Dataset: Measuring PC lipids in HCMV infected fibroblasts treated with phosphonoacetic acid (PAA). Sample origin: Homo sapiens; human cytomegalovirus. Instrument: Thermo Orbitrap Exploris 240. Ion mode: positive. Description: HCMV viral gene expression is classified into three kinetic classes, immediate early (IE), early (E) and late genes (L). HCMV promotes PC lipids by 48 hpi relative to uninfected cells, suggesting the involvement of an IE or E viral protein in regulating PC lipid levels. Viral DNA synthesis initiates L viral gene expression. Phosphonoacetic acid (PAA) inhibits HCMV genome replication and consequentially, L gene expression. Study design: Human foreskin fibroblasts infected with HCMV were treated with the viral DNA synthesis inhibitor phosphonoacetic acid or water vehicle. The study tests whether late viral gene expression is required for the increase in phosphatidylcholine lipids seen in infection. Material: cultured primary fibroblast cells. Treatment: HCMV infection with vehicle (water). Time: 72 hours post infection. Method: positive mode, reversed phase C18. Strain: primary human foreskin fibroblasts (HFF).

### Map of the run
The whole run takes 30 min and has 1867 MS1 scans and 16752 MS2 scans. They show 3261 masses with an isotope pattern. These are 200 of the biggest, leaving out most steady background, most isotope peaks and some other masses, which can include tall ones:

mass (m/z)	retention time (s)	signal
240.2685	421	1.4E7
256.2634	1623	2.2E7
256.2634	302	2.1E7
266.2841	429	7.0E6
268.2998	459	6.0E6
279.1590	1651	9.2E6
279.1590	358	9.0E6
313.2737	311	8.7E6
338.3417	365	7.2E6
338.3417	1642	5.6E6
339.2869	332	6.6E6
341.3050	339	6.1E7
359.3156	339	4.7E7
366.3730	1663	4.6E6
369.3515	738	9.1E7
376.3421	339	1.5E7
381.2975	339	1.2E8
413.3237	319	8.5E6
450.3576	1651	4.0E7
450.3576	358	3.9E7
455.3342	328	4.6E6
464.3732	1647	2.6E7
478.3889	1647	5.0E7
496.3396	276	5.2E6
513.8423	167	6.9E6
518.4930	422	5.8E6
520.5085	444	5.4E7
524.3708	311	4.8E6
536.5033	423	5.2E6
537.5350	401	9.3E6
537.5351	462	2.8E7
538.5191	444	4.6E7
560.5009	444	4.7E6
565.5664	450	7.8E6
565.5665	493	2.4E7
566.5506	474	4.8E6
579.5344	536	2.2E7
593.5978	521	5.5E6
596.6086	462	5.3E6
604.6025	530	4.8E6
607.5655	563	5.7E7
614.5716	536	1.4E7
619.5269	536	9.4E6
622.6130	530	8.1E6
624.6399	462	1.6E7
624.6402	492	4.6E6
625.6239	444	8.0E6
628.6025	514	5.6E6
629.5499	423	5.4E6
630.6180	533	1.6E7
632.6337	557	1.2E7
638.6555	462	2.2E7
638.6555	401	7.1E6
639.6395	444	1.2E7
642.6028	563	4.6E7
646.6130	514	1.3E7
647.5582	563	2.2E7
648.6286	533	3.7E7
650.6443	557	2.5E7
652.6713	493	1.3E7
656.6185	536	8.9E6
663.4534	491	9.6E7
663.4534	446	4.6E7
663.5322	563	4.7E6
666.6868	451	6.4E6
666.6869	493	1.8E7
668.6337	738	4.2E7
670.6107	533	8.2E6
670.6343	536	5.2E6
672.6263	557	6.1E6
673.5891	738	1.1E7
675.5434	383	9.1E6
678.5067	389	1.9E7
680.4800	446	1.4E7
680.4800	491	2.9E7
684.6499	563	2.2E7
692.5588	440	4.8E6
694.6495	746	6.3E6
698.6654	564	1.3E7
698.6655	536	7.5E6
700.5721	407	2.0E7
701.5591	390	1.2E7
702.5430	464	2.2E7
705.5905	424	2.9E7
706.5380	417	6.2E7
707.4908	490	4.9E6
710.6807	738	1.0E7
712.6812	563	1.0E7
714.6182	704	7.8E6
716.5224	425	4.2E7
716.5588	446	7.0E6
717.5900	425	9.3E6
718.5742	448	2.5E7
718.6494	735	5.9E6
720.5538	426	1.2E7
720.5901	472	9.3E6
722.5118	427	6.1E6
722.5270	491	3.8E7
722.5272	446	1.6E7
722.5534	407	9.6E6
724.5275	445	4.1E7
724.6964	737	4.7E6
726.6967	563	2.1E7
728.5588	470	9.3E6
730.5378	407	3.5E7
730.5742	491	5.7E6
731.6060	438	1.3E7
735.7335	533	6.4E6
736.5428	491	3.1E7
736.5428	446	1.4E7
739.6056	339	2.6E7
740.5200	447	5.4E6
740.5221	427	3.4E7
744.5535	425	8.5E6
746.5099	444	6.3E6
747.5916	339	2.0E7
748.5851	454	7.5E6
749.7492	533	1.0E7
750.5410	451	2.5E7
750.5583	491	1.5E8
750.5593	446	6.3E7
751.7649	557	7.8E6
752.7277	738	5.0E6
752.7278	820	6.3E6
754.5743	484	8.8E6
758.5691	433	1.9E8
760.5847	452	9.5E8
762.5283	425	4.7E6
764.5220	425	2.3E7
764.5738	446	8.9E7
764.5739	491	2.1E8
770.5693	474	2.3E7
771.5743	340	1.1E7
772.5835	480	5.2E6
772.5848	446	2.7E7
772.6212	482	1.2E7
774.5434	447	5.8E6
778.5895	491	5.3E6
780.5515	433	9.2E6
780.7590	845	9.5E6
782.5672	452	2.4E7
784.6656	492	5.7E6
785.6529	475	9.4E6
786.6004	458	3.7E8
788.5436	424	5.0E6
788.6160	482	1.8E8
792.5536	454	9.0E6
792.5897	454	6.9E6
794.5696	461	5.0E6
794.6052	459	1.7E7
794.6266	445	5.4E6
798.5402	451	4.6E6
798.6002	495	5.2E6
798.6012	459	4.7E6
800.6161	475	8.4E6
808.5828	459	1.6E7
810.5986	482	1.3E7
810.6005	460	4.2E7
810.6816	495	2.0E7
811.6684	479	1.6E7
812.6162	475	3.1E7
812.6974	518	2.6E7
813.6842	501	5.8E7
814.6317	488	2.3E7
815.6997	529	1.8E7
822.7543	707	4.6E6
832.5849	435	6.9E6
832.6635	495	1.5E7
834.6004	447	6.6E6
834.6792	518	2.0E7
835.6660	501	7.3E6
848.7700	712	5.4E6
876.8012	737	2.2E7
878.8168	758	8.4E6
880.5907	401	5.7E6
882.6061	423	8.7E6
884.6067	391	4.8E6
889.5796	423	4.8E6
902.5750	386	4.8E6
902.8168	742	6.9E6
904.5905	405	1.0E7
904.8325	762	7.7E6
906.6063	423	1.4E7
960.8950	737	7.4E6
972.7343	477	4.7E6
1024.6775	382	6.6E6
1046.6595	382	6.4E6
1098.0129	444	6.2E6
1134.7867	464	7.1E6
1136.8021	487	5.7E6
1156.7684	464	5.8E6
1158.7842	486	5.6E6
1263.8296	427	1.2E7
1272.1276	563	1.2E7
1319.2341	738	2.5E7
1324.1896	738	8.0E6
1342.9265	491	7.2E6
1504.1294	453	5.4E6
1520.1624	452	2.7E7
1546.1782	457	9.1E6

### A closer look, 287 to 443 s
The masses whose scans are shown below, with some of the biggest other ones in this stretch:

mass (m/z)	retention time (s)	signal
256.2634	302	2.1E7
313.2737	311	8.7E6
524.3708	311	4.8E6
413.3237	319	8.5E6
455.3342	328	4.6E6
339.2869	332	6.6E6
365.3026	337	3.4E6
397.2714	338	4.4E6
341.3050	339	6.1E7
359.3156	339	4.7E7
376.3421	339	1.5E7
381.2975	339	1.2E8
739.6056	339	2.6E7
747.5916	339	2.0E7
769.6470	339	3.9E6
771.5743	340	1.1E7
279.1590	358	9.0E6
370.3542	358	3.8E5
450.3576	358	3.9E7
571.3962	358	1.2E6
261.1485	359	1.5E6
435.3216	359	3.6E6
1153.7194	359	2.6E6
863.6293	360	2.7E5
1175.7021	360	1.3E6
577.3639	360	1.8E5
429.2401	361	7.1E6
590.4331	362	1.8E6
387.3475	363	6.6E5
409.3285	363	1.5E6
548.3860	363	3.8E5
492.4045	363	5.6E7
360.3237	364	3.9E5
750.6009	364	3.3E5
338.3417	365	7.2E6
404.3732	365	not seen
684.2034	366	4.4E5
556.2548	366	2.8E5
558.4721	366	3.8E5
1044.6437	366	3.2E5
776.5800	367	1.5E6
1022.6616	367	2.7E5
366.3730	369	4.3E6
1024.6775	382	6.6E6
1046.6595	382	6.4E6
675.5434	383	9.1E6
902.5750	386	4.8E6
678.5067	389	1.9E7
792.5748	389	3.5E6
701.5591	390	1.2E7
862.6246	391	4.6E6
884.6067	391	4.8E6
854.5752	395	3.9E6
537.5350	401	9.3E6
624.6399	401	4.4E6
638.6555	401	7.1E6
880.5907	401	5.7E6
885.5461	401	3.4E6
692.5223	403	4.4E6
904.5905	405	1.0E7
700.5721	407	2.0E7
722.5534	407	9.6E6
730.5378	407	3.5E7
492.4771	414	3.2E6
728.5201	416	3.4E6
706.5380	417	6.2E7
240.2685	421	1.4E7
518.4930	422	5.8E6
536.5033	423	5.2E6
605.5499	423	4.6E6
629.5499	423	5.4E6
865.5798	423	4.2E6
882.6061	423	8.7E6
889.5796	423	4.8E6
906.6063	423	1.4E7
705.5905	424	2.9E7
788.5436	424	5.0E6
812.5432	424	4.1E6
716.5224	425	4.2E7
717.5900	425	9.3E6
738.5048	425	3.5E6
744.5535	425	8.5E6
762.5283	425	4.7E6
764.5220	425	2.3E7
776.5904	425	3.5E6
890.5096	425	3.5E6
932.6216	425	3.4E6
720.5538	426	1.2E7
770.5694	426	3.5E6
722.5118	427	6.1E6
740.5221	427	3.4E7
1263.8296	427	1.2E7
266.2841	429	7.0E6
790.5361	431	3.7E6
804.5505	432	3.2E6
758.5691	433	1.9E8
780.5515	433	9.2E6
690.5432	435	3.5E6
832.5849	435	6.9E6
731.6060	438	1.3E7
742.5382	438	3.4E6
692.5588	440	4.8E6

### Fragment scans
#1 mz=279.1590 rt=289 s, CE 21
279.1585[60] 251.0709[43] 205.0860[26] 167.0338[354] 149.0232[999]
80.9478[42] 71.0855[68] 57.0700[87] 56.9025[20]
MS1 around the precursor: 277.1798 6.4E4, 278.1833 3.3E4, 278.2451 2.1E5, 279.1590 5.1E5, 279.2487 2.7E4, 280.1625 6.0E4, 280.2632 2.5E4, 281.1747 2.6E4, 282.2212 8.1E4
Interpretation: Tentatively MEHP, CCCCC(CC)COC(=O)c1ccccc1C(=O)O (C16H22O4, [M+H]+). Estimated probability 0.67. Likely class: Benzene and substituted derivatives.
Structure candidates for C16H22O4 [M+H]+, most likely first: MEHP, CCCCC(CC)COC(=O)c1ccccc1C(=O)O, p=0.67; Octyl hydrogen phthalate, CCCCCCCCOC(=O)c1ccccc1C(=O)O, p=0.04; not listed, p=0.29
Peaks: 279.1585 C16H23O4+ precursor; 167.0338 C8H7O4+ (C8H16 lost); 149.0232 C8H5O3+ (C8H18O lost); 71.0855 C5H11+; 57.0700 C4H9+

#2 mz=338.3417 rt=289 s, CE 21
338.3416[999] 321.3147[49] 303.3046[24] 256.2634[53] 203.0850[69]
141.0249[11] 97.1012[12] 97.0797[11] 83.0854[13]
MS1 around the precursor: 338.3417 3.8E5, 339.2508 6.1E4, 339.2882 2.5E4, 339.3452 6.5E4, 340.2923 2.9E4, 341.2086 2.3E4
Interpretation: Ion formula C22H44NO+; adduct and structure open. Estimated probability 0.99.
Peaks: 338.3416 C22H44NO+ precursor; 321.3147 C22H41O+ (NH3 lost); 303.3046 C22H39+ (H2O + NH3 lost); 256.2634 C16H34NO+ (C6H10 lost); 97.1012 C7H13+; 83.0854 C6H11+

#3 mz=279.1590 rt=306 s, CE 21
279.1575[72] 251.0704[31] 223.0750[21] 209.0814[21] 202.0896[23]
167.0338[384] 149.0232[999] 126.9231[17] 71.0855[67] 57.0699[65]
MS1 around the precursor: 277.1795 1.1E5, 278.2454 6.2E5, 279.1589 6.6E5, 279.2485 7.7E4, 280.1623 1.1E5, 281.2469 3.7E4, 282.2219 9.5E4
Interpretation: Tentatively MEHP, CCCCC(CC)COC(=O)c1ccccc1C(=O)O (C16H22O4, [M+H]+). Estimated probability 0.67. Likely class: Benzene and substituted derivatives.
Structure candidates for C16H22O4 [M+H]+, most likely first: MEHP, CCCCC(CC)COC(=O)c1ccccc1C(=O)O, p=0.67; Octyl hydrogen phthalate, CCCCCCCCOC(=O)c1ccccc1C(=O)O, p=0.04; not listed, p=0.29
Peaks: 279.1575 C16H23O4+ precursor; 167.0338 C8H7O4+ (C8H16 lost); 149.0232 C8H5O3+ (C8H18O lost); 71.0855 C5H11+; 57.0699 C4H9+

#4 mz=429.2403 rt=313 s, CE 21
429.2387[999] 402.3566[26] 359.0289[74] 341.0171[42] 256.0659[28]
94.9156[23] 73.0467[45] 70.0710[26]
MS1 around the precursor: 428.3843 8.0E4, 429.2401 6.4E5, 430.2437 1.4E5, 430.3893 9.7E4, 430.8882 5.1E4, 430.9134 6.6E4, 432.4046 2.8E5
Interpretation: Likely siloxane background ion. A better scan would help confirm this. Estimated probability 0.93.

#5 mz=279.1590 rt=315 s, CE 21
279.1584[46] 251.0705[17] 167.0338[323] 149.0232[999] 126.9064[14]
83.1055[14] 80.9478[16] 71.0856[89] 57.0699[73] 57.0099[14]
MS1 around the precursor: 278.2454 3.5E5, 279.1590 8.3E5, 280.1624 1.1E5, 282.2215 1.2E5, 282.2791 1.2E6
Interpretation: Tentatively MEHP, CCCCC(CC)COC(=O)c1ccccc1C(=O)O (C16H22O4, [M+H]+). Estimated probability 0.67. Likely class: Benzene and substituted derivatives.
Structure candidates for C16H22O4 [M+H]+, most likely first: MEHP, CCCCC(CC)COC(=O)c1ccccc1C(=O)O, p=0.67; Octyl hydrogen phthalate, CCCCCCCCOC(=O)c1ccccc1C(=O)O, p=0.04; not listed, p=0.29
Peaks: 279.1584 C16H23O4+ precursor; 167.0338 C8H7O4+ (C8H16 lost); 149.0232 C8H5O3+ (C8H18O lost); 71.0856 C5H11+; 57.0699 C4H9+

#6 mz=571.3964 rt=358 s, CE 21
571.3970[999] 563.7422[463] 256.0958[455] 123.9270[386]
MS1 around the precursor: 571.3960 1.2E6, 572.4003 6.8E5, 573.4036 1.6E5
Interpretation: Best ion formula, uncertain: C33H56NaO6+. This ion alone may not settle the call.

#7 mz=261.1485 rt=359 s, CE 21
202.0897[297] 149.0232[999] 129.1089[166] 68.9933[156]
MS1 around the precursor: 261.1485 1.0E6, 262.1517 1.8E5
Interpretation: Best ion formula, uncertain: C16H21O3+. Estimated probability 0.85.
Peaks: 149.0232 C8H5O3+ (C8H16 lost)

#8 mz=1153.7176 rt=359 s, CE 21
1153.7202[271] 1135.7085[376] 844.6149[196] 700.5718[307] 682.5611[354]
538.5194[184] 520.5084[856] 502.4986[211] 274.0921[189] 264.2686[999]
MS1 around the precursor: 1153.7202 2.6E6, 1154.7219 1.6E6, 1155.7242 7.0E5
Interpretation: Tentatively GM3 d18:1/16:0, CCCCCCCCCCCCCC=CC(O)C(COC1OC(CO)C(OC2OC(CO)C(O)C(OC3(C(=O)O)CC(O)C(NC(C)=O)C(C(O)C(O)CO)O3)C2O)C(O)C1O)NC(=O)CCCCCCCCCCCCCCC or a related isomer (C57H104N2O21, [M+H]+). Estimated probability 0.57. Likely class: Sphingolipids.
Peaks: 1153.7202 C57H105N2O21+ precursor; 1135.7085 C57H103N2O20+ (H2O lost); 844.6149 C46H86NO12+; 700.5718 C40H78NO8+; 682.5611 C40H76NO7+; 502.4986 C34H64NO+; 274.0921 C11H16NO7+; 264.2686 C18H34N+

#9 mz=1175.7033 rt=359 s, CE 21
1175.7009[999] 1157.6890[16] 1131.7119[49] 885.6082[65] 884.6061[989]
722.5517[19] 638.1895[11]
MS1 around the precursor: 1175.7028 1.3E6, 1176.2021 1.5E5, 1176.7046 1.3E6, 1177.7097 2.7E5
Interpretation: Comes out with scan 8, and together they fit one molecule, C57H104N2O21, as [M+H]+ there and [M+Na]+ here. Going by this scan only: Tentatively CCCCCCCCCCC=CC(O)C(COC1OC(CO)C(OC2OC(CO)C(O)C(OC3(C(=O)O)CC(O)C(NC(C)=O)C(C(O)C(O)CO)O3)C2O)C(O)C1O)NC(=O)CCCCCCCCCCCCCCCCCC or a related isomer (C57H104N2O21, [M+Na]+). Estimated probability 0.52. Likely class: Sphingolipids.
Peaks: 1175.7009 C57H104N2NaO21+ precursor; 1131.7119 C56H104N2NaO19+ (CO2 lost); 884.6061 C46H87NNaO13+

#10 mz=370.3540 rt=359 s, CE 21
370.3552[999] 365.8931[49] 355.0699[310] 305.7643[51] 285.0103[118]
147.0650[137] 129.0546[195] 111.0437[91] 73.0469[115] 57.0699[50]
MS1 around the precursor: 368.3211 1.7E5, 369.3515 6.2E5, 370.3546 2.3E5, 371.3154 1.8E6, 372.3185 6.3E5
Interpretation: No confident match or formula.

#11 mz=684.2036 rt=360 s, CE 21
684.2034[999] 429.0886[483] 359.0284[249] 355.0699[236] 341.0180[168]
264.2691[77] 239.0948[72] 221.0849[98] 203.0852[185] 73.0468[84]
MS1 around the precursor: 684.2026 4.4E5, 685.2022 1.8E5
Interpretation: Likely siloxane background ion. Estimated probability 0.95.

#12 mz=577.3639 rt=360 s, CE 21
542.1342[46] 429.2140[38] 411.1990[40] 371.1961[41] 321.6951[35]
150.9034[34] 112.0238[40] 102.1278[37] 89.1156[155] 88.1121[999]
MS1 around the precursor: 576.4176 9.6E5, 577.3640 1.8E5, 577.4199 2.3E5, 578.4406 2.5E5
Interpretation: Formula candidates: C35H49N2O5+, score 0.30. The spectrum may be mixed.

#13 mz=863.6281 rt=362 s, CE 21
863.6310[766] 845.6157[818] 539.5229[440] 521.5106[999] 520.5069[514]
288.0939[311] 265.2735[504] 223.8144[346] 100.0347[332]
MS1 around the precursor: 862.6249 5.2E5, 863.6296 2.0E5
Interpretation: Ion formula C46H88NO13+; adduct and structure open. What was isolated is the M+1 isotope of that ion.

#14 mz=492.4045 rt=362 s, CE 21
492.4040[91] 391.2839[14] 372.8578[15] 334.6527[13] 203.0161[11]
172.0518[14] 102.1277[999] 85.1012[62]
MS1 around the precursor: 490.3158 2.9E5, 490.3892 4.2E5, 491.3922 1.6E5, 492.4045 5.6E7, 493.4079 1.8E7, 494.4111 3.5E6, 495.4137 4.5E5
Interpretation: Tentatively CCCCCCNC(=O)CCC(C)C1CCC2C3C(O)CC4CC(O)CCC4(C)C3CC(O)C12C (C30H53NO4, [M+H]+). Estimated probability 0.51.
Structure candidates for C30H53NO4 [M+H]+, most likely first: CCCCCCNC(=O)CCC(C)C1CCC2C3C(O)CC4CC(O)CCC4(C)C3CC(O)C12C, p=0.51; CCCCCCNC(=O)CCC(C)C1CCC2C3C(O)C(O)C4CC(O)CCC4(C)C3CCC12C (in silico), p=0.04; not listed, p=0.45
Peaks: 492.4040 C30H54NO4+ precursor; 102.1277 C6H16N+; 85.1012 C6H13+

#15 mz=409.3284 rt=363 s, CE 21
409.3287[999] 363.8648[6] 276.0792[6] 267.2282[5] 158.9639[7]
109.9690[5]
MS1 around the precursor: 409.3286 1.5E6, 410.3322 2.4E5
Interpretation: Ion formula C23H46NaO4+; adduct and structure open. This ion alone may not settle the call.

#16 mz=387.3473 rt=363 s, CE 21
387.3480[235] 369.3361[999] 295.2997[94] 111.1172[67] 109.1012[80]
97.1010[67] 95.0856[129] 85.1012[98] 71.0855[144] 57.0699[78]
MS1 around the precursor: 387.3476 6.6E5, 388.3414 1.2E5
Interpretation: A weak lead: MG 20:0, C23H46O4, [M+H]+. Estimated probability 0.65.
Peaks: 387.3480 C23H47O4+ precursor; 369.3361 C23H45O3+ (H2O lost); 295.2997 C20H39O+ (C3H8O3 lost); 111.1172 C8H15+; 109.1012 C8H13+; 97.1010 C7H13+; 95.0856 C7H11+; 85.1012 C6H13+; 71.0855 C5H11+; 57.0699 C4H9+

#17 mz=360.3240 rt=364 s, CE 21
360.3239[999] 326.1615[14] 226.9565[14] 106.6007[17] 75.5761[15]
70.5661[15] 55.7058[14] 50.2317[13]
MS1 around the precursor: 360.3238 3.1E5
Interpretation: Ion formula C22H43NNaO+; adduct and structure open. This ion alone may not settle the call.

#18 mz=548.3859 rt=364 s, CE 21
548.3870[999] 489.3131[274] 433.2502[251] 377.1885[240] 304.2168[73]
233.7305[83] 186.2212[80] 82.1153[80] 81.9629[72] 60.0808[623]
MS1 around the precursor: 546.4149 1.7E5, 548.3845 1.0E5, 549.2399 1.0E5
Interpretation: Precursor loses C3H9N to 489.3131. Formula candidates: C32H55NO4P+, score 0.28.

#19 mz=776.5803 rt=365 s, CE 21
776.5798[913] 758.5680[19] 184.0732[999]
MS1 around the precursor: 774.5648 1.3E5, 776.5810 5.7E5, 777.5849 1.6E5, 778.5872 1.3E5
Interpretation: A weak lead: PC O-34:2;O2, C42H82NO9P, [M+H]+. Estimated probability 0.54.
Peaks: 776.5798 C42H83NO9P+ precursor; 184.0732 C5H15NO4P+

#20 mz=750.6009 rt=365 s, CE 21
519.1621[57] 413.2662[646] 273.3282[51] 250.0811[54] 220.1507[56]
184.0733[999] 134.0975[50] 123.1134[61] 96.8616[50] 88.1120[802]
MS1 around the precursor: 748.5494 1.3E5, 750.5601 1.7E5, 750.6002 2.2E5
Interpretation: Formula candidates: C41H85NO8P+, score 0.48.

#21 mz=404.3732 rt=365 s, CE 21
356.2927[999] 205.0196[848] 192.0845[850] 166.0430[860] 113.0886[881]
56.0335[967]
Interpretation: Best ion formula, uncertain: C23H50NO4+. This ion alone may not settle the call. Some main peaks are unassigned, so the spectrum may be mixed.

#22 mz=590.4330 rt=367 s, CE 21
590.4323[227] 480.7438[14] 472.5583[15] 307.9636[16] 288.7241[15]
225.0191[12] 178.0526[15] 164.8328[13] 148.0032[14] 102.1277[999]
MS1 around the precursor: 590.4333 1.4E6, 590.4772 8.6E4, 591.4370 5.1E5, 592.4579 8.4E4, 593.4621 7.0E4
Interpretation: Formula candidates: C35H61NO4P+, score 0.44.

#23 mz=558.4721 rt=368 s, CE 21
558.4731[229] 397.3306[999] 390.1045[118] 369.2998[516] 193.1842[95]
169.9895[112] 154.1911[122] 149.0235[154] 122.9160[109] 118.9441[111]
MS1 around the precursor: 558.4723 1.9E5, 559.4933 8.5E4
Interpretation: Best ion formula, uncertain: C32H64NO6+.
Peaks: 558.4731 C32H64NO6+ precursor; 397.3306 C24H45O4+ (C8H19NO2 lost); 369.2998 C22H41O4+ (C10H23NO2 lost); 149.0235 C8H5O3+

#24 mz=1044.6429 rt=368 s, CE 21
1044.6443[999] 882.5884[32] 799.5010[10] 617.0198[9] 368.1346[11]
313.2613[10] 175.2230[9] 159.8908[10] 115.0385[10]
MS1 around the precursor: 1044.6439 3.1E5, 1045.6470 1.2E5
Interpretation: Tentatively CCCCCCCCCC=CCCC=CC(O)C(COC1OC(CO)C(OC2OC(CO)C(OC3OC(CO)C(O)C(O)C3O)C(O)C2O)C(O)C1O)NC(=O)CCCCCCCCCCCCCCC or a related isomer (C52H95NO18, [M+Na]+). Estimated probability 0.52. Likely class: Sphingolipids. This ion alone may not settle the call.
Peaks: 1044.6443 C52H95NNaO18+ precursor; 799.5010 C37H76NaO16+; 368.1346 C17H22NO8+; 115.0385 C5H7O3+

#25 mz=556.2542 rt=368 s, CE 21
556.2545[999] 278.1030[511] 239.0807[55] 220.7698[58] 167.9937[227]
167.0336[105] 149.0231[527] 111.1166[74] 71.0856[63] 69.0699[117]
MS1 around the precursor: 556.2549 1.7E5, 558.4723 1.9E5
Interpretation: Not annotated.

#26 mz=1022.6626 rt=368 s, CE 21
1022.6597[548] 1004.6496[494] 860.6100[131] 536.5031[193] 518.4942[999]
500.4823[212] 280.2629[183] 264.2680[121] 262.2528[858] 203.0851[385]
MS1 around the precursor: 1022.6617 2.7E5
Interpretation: Elutes with scan 24, and the two masses fit one molecule, C52H95NO18, as [M+Na]+ there and [M+H]+ here. Tentatively CCCCCCCCCC=CCCC=CC(O)C(COC1OC(CO)C(OC2OC(CO)C(OC3OC(CO)C(O)C(O)C3O)C(O)C2O)C(O)C1O)NC(=O)CCCCCCCCCCCCCCC or a related isomer (C52H95NO18, [M+H]+). Estimated probability 0.52. Likely class: Sphingolipids.
Structure candidates for C52H95NO18 [M+H]+, most likely first: CCCCCCCCCC=CCCC=CC(O)C(COC1OC(CO)C(OC2OC(CO)C(OC3OC(CO)C(O)C(O)C3O)C(O)C2O)C(O)C1O)NC(=O)CCCCCCCCCCCCCCC, p=0.31; CCCCCCCCCCCCCCCCCCCCCCCC=CCCC=CC(O)C(COC1OC(CO)C(OC2OC(CO)C(OC3OC(CO)C(O)C(O)C3O)C(O)C2O)C(O)C1O)NC(C)=O, p=0.05; CCCCCCCCCCCCCCCCCCCCCCC=CCCC=CC(O)C(COC1OC(CO)C(OC2OC(CO)C(OC3OC(CO)C(O)C(O)C3O)C(O)C2O)C(O)C1O)NC(=O)CC, p=0.04; not listed, p=0.60
Peaks: 1022.6597 C52H96NO18+ precursor; 1004.6496 C52H94NO17+ (H2O lost); 860.6100 C46H86NO13+ (C6H10O5 lost); 518.4942 C34H64NO2+; 500.4823 C34H62NO+; 280.2629 C18H34NO+; 264.2680 C18H34N+; 262.2528 C18H32N+; 203.0851 C16H11+

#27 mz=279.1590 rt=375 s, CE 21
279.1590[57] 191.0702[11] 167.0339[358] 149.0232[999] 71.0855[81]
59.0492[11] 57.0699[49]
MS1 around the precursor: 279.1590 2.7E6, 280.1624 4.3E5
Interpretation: Tentatively MEHP, CCCCC(CC)COC(=O)c1ccccc1C(=O)O (C16H22O4, [M+H]+). Estimated probability 0.67. Likely class: Benzene and substituted derivatives.
Structure candidates for C16H22O4 [M+H]+, most likely first: MEHP, CCCCC(CC)COC(=O)c1ccccc1C(=O)O, p=0.67; Octyl hydrogen phthalate, CCCCCCCCOC(=O)c1ccccc1C(=O)O, p=0.04; not listed, p=0.29
Peaks: 279.1590 C16H23O4+ precursor; 167.0339 C8H7O4+ (C8H16 lost); 149.0232 C8H5O3+ (C8H18O lost); 71.0855 C5H11+; 57.0699 C4H9+

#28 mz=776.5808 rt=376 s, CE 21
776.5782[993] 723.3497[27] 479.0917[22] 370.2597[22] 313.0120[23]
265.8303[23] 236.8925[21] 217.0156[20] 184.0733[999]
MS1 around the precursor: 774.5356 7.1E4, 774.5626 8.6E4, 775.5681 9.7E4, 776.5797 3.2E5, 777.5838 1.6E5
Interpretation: A weak lead: PC 34:1;O, C42H82NO9P, [M+H]+. A better scan would help confirm this. Estimated probability 0.69.
Peaks: 776.5782 C42H83NO9P+ precursor; 184.0733 C5H15NO4P+

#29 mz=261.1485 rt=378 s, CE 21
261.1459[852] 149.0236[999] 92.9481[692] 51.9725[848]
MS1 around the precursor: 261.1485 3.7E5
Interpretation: Best ion formula, uncertain: C16H21O3+.

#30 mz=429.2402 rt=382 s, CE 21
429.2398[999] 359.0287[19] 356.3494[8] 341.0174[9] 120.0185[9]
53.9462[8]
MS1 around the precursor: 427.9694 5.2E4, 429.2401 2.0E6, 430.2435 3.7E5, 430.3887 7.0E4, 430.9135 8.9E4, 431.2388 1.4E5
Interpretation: Likely siloxane background ion. A better scan would help confirm this. Estimated probability 0.93.

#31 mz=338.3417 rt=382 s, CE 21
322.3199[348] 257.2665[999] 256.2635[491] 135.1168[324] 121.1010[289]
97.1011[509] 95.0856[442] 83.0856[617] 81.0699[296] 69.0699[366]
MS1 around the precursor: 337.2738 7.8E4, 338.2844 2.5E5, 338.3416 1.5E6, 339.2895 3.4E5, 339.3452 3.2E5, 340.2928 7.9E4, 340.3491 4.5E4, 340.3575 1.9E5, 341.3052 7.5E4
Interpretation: Ion formula C22H44NO+; adduct and structure open. Estimated probability 0.94.
Peaks: 256.2635 C16H34NO+ (C6H10 lost); 135.1168 C10H15+; 121.1010 C9H13+; 97.1011 C7H13+; 95.0856 C7H11+; 83.0856 C6H11+; 81.0699 C6H9+; 69.0699 C5H9+

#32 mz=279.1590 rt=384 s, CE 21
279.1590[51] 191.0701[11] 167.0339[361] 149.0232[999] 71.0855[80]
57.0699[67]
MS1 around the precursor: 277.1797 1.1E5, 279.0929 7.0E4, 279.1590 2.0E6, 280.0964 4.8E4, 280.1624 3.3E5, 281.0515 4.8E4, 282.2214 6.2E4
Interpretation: Tentatively MEHP, CCCCC(CC)COC(=O)c1ccccc1C(=O)O (C16H22O4, [M+H]+). Estimated probability 0.67. Likely class: Benzene and substituted derivatives.
Structure candidates for C16H22O4 [M+H]+, most likely first: MEHP, CCCCC(CC)COC(=O)c1ccccc1C(=O)O, p=0.67; Octyl hydrogen phthalate, CCCCCCCCOC(=O)c1ccccc1C(=O)O, p=0.04; not listed, p=0.29
Peaks: 279.1590 C16H23O4+ precursor; 167.0339 C8H7O4+ (C8H16 lost); 149.0232 C8H5O3+ (C8H18O lost); 71.0855 C5H11+; 57.0699 C4H9+

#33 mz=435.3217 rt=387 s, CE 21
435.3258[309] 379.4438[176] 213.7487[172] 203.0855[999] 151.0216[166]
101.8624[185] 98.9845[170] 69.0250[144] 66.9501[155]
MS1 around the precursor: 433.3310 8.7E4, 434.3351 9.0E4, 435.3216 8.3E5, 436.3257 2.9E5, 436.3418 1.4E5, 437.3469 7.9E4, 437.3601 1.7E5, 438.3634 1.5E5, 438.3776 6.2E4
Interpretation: Formula candidates: C25H43N2O4+, score 0.10.

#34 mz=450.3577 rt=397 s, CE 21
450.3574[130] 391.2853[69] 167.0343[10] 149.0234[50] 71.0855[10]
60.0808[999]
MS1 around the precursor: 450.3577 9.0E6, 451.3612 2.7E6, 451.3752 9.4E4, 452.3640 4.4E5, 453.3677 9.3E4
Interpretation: Ion formula C27H48NO4+; adduct and structure open. Estimated probability 0.97.
Peaks: 450.3574 C27H48NO4+ precursor; 391.2853 C24H39O4+ (C3H9N lost); 149.0234 C8H5O3+; 60.0808 C3H10N+

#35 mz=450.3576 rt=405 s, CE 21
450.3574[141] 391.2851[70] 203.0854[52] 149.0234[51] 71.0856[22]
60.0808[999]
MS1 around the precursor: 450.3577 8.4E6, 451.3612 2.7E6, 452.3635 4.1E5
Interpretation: Ion formula C27H48NO4+; adduct and structure open. Estimated probability 0.97.
Peaks: 450.3574 C27H48NO4+ precursor; 391.2851 C24H39O4+ (C3H9N lost); 149.0234 C8H5O3+; 60.0808 C3H10N+

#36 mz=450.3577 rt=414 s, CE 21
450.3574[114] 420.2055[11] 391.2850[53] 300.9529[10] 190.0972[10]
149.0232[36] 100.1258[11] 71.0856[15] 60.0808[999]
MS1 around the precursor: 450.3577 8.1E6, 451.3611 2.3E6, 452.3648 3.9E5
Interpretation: Ion formula C27H48NO4+; adduct and structure open. Estimated probability 0.97.
Peaks: 450.3574 C27H48NO4+ precursor; 391.2850 C24H39O4+ (C3H9N lost); 60.0808 C3H10N+

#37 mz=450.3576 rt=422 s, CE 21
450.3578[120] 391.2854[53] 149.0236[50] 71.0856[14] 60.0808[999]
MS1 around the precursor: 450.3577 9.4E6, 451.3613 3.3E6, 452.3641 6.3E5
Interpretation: Ion formula C27H48NO4+; adduct and structure open. Estimated probability 0.97.
Peaks: 450.3578 C27H48NO4+ precursor; 149.0236 C8H5O3+; 60.0808 C3H10N+

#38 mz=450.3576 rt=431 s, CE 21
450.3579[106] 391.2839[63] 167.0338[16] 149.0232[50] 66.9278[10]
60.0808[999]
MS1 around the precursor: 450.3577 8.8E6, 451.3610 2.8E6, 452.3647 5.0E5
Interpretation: Ion formula C27H48NO4+; adduct and structure open. Estimated probability 0.97.
Peaks: 450.3579 C27H48NO4+ precursor; 391.2839 C24H39O4+ (C3H9N lost); 149.0232 C8H5O3+; 60.0808 C3H10N+

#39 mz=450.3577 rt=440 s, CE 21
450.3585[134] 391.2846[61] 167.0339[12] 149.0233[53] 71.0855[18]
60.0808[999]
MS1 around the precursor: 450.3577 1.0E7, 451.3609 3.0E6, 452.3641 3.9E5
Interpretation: Ion formula C27H48NO4+; adduct and structure open. Estimated probability 0.97.
Peaks: 450.3585 C27H48NO4+ precursor; 391.2846 C24H39O4+ (C3H9N lost); 149.0233 C8H5O3+; 60.0808 C3H10N+

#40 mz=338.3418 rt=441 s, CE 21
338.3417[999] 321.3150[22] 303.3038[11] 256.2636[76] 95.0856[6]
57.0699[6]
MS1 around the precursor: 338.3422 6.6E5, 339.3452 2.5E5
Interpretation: Ion formula C22H44NO+; adduct and structure open. Estimated probability 0.99.
Structure candidates for C22H43NO [M+H]+, most likely first: N-cyclohexylhexadecanamide, CCCCCCCCCCCCCCCC(=O)NC1CCCCC1, p=0.30; not listed, p=0.70
Peaks: 338.3417 C22H44NO+ precursor; 321.3150 C22H41O+ (NH3 lost); 303.3038 C22H39+ (H2O + NH3 lost); 256.2636 C16H34NO+ (C6H10 lost); 95.0856 C7H11+; 57.0699 C4H9+

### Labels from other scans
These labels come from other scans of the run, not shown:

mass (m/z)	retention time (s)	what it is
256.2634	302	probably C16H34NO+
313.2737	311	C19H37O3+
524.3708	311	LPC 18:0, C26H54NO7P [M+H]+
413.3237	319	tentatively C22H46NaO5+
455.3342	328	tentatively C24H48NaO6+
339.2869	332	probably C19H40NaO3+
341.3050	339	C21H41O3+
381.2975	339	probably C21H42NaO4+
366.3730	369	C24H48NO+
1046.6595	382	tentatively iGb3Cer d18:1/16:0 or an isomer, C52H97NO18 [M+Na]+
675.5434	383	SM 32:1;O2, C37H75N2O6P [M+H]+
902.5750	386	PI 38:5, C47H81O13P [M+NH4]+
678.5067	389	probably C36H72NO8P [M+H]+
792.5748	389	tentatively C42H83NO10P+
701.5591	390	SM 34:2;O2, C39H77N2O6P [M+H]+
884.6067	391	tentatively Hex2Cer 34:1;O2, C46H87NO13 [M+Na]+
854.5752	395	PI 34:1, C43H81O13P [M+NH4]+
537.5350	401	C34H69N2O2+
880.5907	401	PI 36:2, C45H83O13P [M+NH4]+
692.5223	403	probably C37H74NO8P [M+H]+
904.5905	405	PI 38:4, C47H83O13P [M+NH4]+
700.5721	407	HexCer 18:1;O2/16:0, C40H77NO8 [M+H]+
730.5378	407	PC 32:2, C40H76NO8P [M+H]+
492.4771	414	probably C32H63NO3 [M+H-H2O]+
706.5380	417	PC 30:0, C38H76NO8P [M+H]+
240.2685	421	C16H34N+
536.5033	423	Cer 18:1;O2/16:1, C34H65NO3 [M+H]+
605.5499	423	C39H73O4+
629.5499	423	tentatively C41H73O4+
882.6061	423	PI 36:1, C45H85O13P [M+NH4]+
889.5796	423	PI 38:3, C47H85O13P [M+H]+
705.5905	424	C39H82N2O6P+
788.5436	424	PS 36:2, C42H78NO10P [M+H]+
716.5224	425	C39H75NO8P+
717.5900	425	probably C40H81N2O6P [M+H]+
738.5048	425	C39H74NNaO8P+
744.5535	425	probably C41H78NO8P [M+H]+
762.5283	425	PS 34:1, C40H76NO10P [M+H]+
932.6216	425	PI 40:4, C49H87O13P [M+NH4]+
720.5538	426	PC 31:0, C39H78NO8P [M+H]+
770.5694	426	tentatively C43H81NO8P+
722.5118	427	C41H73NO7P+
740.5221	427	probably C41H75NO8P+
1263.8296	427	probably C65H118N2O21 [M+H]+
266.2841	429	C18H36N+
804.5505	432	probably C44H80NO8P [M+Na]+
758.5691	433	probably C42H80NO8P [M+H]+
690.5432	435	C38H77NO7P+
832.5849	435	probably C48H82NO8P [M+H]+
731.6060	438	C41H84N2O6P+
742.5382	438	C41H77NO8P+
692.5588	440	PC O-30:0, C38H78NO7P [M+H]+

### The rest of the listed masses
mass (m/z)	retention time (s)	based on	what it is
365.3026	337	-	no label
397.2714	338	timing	probably [M+K]+ of the molecule that gives 381.2975 (C21H42O4)
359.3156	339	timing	probably [M+H]+ of the molecule that gives 381.2975 (C21H42O4)
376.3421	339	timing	probably [M+NH4]+ of the molecule that gives 381.2975 (C21H42O4)
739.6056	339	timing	probably [2M+Na]+ of the molecule that gives 381.2975 (C21H42O4)
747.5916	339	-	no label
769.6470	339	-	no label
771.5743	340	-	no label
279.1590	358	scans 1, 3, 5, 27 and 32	tentatively MEHP, C16H22O4 [M+H]+, usually a lab contaminant
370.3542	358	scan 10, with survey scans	probably an isotope peak of 369.3515
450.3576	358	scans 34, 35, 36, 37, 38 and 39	C27H48NO4+
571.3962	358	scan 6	tentatively C33H56NaO6+
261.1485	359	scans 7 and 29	tentatively C16H21O3+
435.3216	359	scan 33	no label
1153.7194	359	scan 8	tentatively GM3 d18:1/16:0 or an isomer, C57H104N2O21 [M+H]+
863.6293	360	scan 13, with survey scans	probably an isotope peak of 862.6256
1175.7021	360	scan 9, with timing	tentatively CCCCCCCCCCC=CC(O)C(COC1OC(CO)C(OC2OC(CO)C(O)C(OC3(C(=O)O)CC(O)C(NC(C)=O)C(C(O)C(O)CO)O3)C2O)C(O)C1O)NC(=O)CCCCCCCCCCCCCCCCCC or an isomer, C57H104N2O21 [M+Na]+, though it may just be [M+Na]+ of the molecule that gives 1153.7194 (tentatively GM3 d18:1/16:0 or an isomer)
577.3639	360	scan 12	no label
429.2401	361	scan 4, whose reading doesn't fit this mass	no label
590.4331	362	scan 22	no label
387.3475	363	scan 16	tentatively MG 20:0, C23H46O4 [M+H]+
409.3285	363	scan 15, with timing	probably [M+Na]+ of the molecule that gives 387.3475 (tentatively MG 20:0)
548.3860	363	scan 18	no label
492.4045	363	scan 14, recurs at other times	tentatively CCCCCCNC(=O)CCC(C)C1CCC2C3C(O)CC4CC(O)CCC4(C)C3CC(O)C12C, C30H53NO4 [M+H]+ (perhaps background, or a peak's tail)
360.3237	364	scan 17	probably C22H43NNaO+
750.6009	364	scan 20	no label
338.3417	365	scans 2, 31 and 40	C22H44NO+
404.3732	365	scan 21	tentatively C23H50NO4+ (the spectrum may be mixed) (not in the survey scan, so doubtful)
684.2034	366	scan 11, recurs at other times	probably a siloxane background ion (perhaps background, or a peak's tail)
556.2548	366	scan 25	no label
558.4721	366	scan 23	tentatively C32H64NO6+
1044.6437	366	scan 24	tentatively CCCCCCCCCC=CCCC=CC(O)C(COC1OC(CO)C(OC2OC(CO)C(OC3OC(CO)C(O)C(O)C3O)C(O)C2O)C(O)C1O)NC(=O)CCCCCCCCCCCCCCC or an isomer, C52H95NO18 [M+Na]+
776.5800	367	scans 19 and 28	tentatively PC O-34:2;O2, C42H82NO9P [M+H]+
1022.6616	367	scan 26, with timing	probably [M+H]+ of the molecule that gives 1044.6437 (C52H95NO18)
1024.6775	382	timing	probably [M+H]+ of the molecule that gives 1046.6595 (tentatively iGb3Cer d18:1/16:0 or an isomer)
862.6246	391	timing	probably [M+H]+ of the molecule that gives 884.6067 (tentatively Hex2Cer 34:1;O2)
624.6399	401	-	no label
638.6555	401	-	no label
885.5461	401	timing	probably [M+Na]+ of the molecule that gives 880.5907 (PI 36:2)
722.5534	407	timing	probably [M+Na]+ of the molecule that gives 700.5721 (HexCer 18:1;O2/16:0)
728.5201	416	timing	probably [M+Na]+ of the molecule that gives 706.5380 (PC 30:0)
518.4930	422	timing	probably [M+H-H2O]+ of the molecule that gives 536.5033 (Cer 18:1;O2/16:1)
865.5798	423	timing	probably [M+H]+ of the molecule that gives 882.6061 (PI 36:1)
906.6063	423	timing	probably [M+NH4]+ of the molecule that gives 889.5796 (PI 38:3)
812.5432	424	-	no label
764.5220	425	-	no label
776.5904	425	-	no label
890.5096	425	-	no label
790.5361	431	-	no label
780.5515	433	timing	probably [M+Na]+ of the molecule that gives 758.5691 (C42H80NO8P)

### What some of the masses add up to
- At 339 s, 5 masses probably come from one molecule, C21H42O4: 381.2975 [M+Na]+, 359.3156 [M+H]+, 376.3421 [M+NH4]+, 397.2714 [M+K]+ and 739.6056 [2M+Na]+.
- At 363 s, 2 masses probably come from one molecule, tentatively MG 20:0 (C23H46O4): 387.3475 [M+H]+ and 409.3285 [M+Na]+.
- At 366 s, 2 masses probably come from one molecule, tentatively CCCCCCCCCC=CCCC=CC(O)C(COC1OC(CO)C(OC2OC(CO)C(OC3OC(CO)C(O)C(O)C3O)C(O)C2O)C(O)C1O)NC(=O)CCCCCCCCCCCCCCC or an isomer (C52H95NO18): 1044.6437 [M+Na]+ and 1022.6616 [M+H]+.
- At 382 s, 2 masses probably come from one molecule, tentatively iGb3Cer d18:1/16:0 or an isomer (C52H97NO18): 1046.6595 [M+Na]+ and 1024.6775 [M+H]+.
- At 391 s, 2 masses probably come from one molecule, tentatively Hex2Cer 34:1;O2 (C46H87NO13): 884.6067 [M+Na]+ and 862.6246 [M+H]+.
- At 401 s, 2 masses probably come from one molecule, PI 36:2 (C45H83O13P): 880.5907 [M+NH4]+ and 885.5461 [M+Na]+.
- At 407 s, 2 masses probably come from one molecule, HexCer 18:1;O2/16:0 (C40H77NO8): 700.5721 [M+H]+ and 722.5534 [M+Na]+.
- At 417 s, 2 masses probably come from one molecule, PC 30:0 (C38H76NO8P): 706.5380 [M+H]+ and 728.5201 [M+Na]+.
- At 423 s, 2 masses probably come from one molecule, PI 36:1 (C45H85O13P): 882.6061 [M+NH4]+ and 865.5798 [M+H]+.
- At 423 s, 2 masses probably come from one molecule, Cer 18:1;O2/16:1 (C34H65NO3): 536.5033 [M+H]+ and 518.4930 [M+H-H2O]+.
- At 423 s, 2 masses probably come from one molecule, PI 38:3 (C47H85O13P): 889.5796 [M+H]+ and 906.6063 [M+NH4]+.
- At 433 s, 2 masses probably come from one molecule, C42H80NO8P: 758.5691 [M+H]+ and 780.5515 [M+Na]+.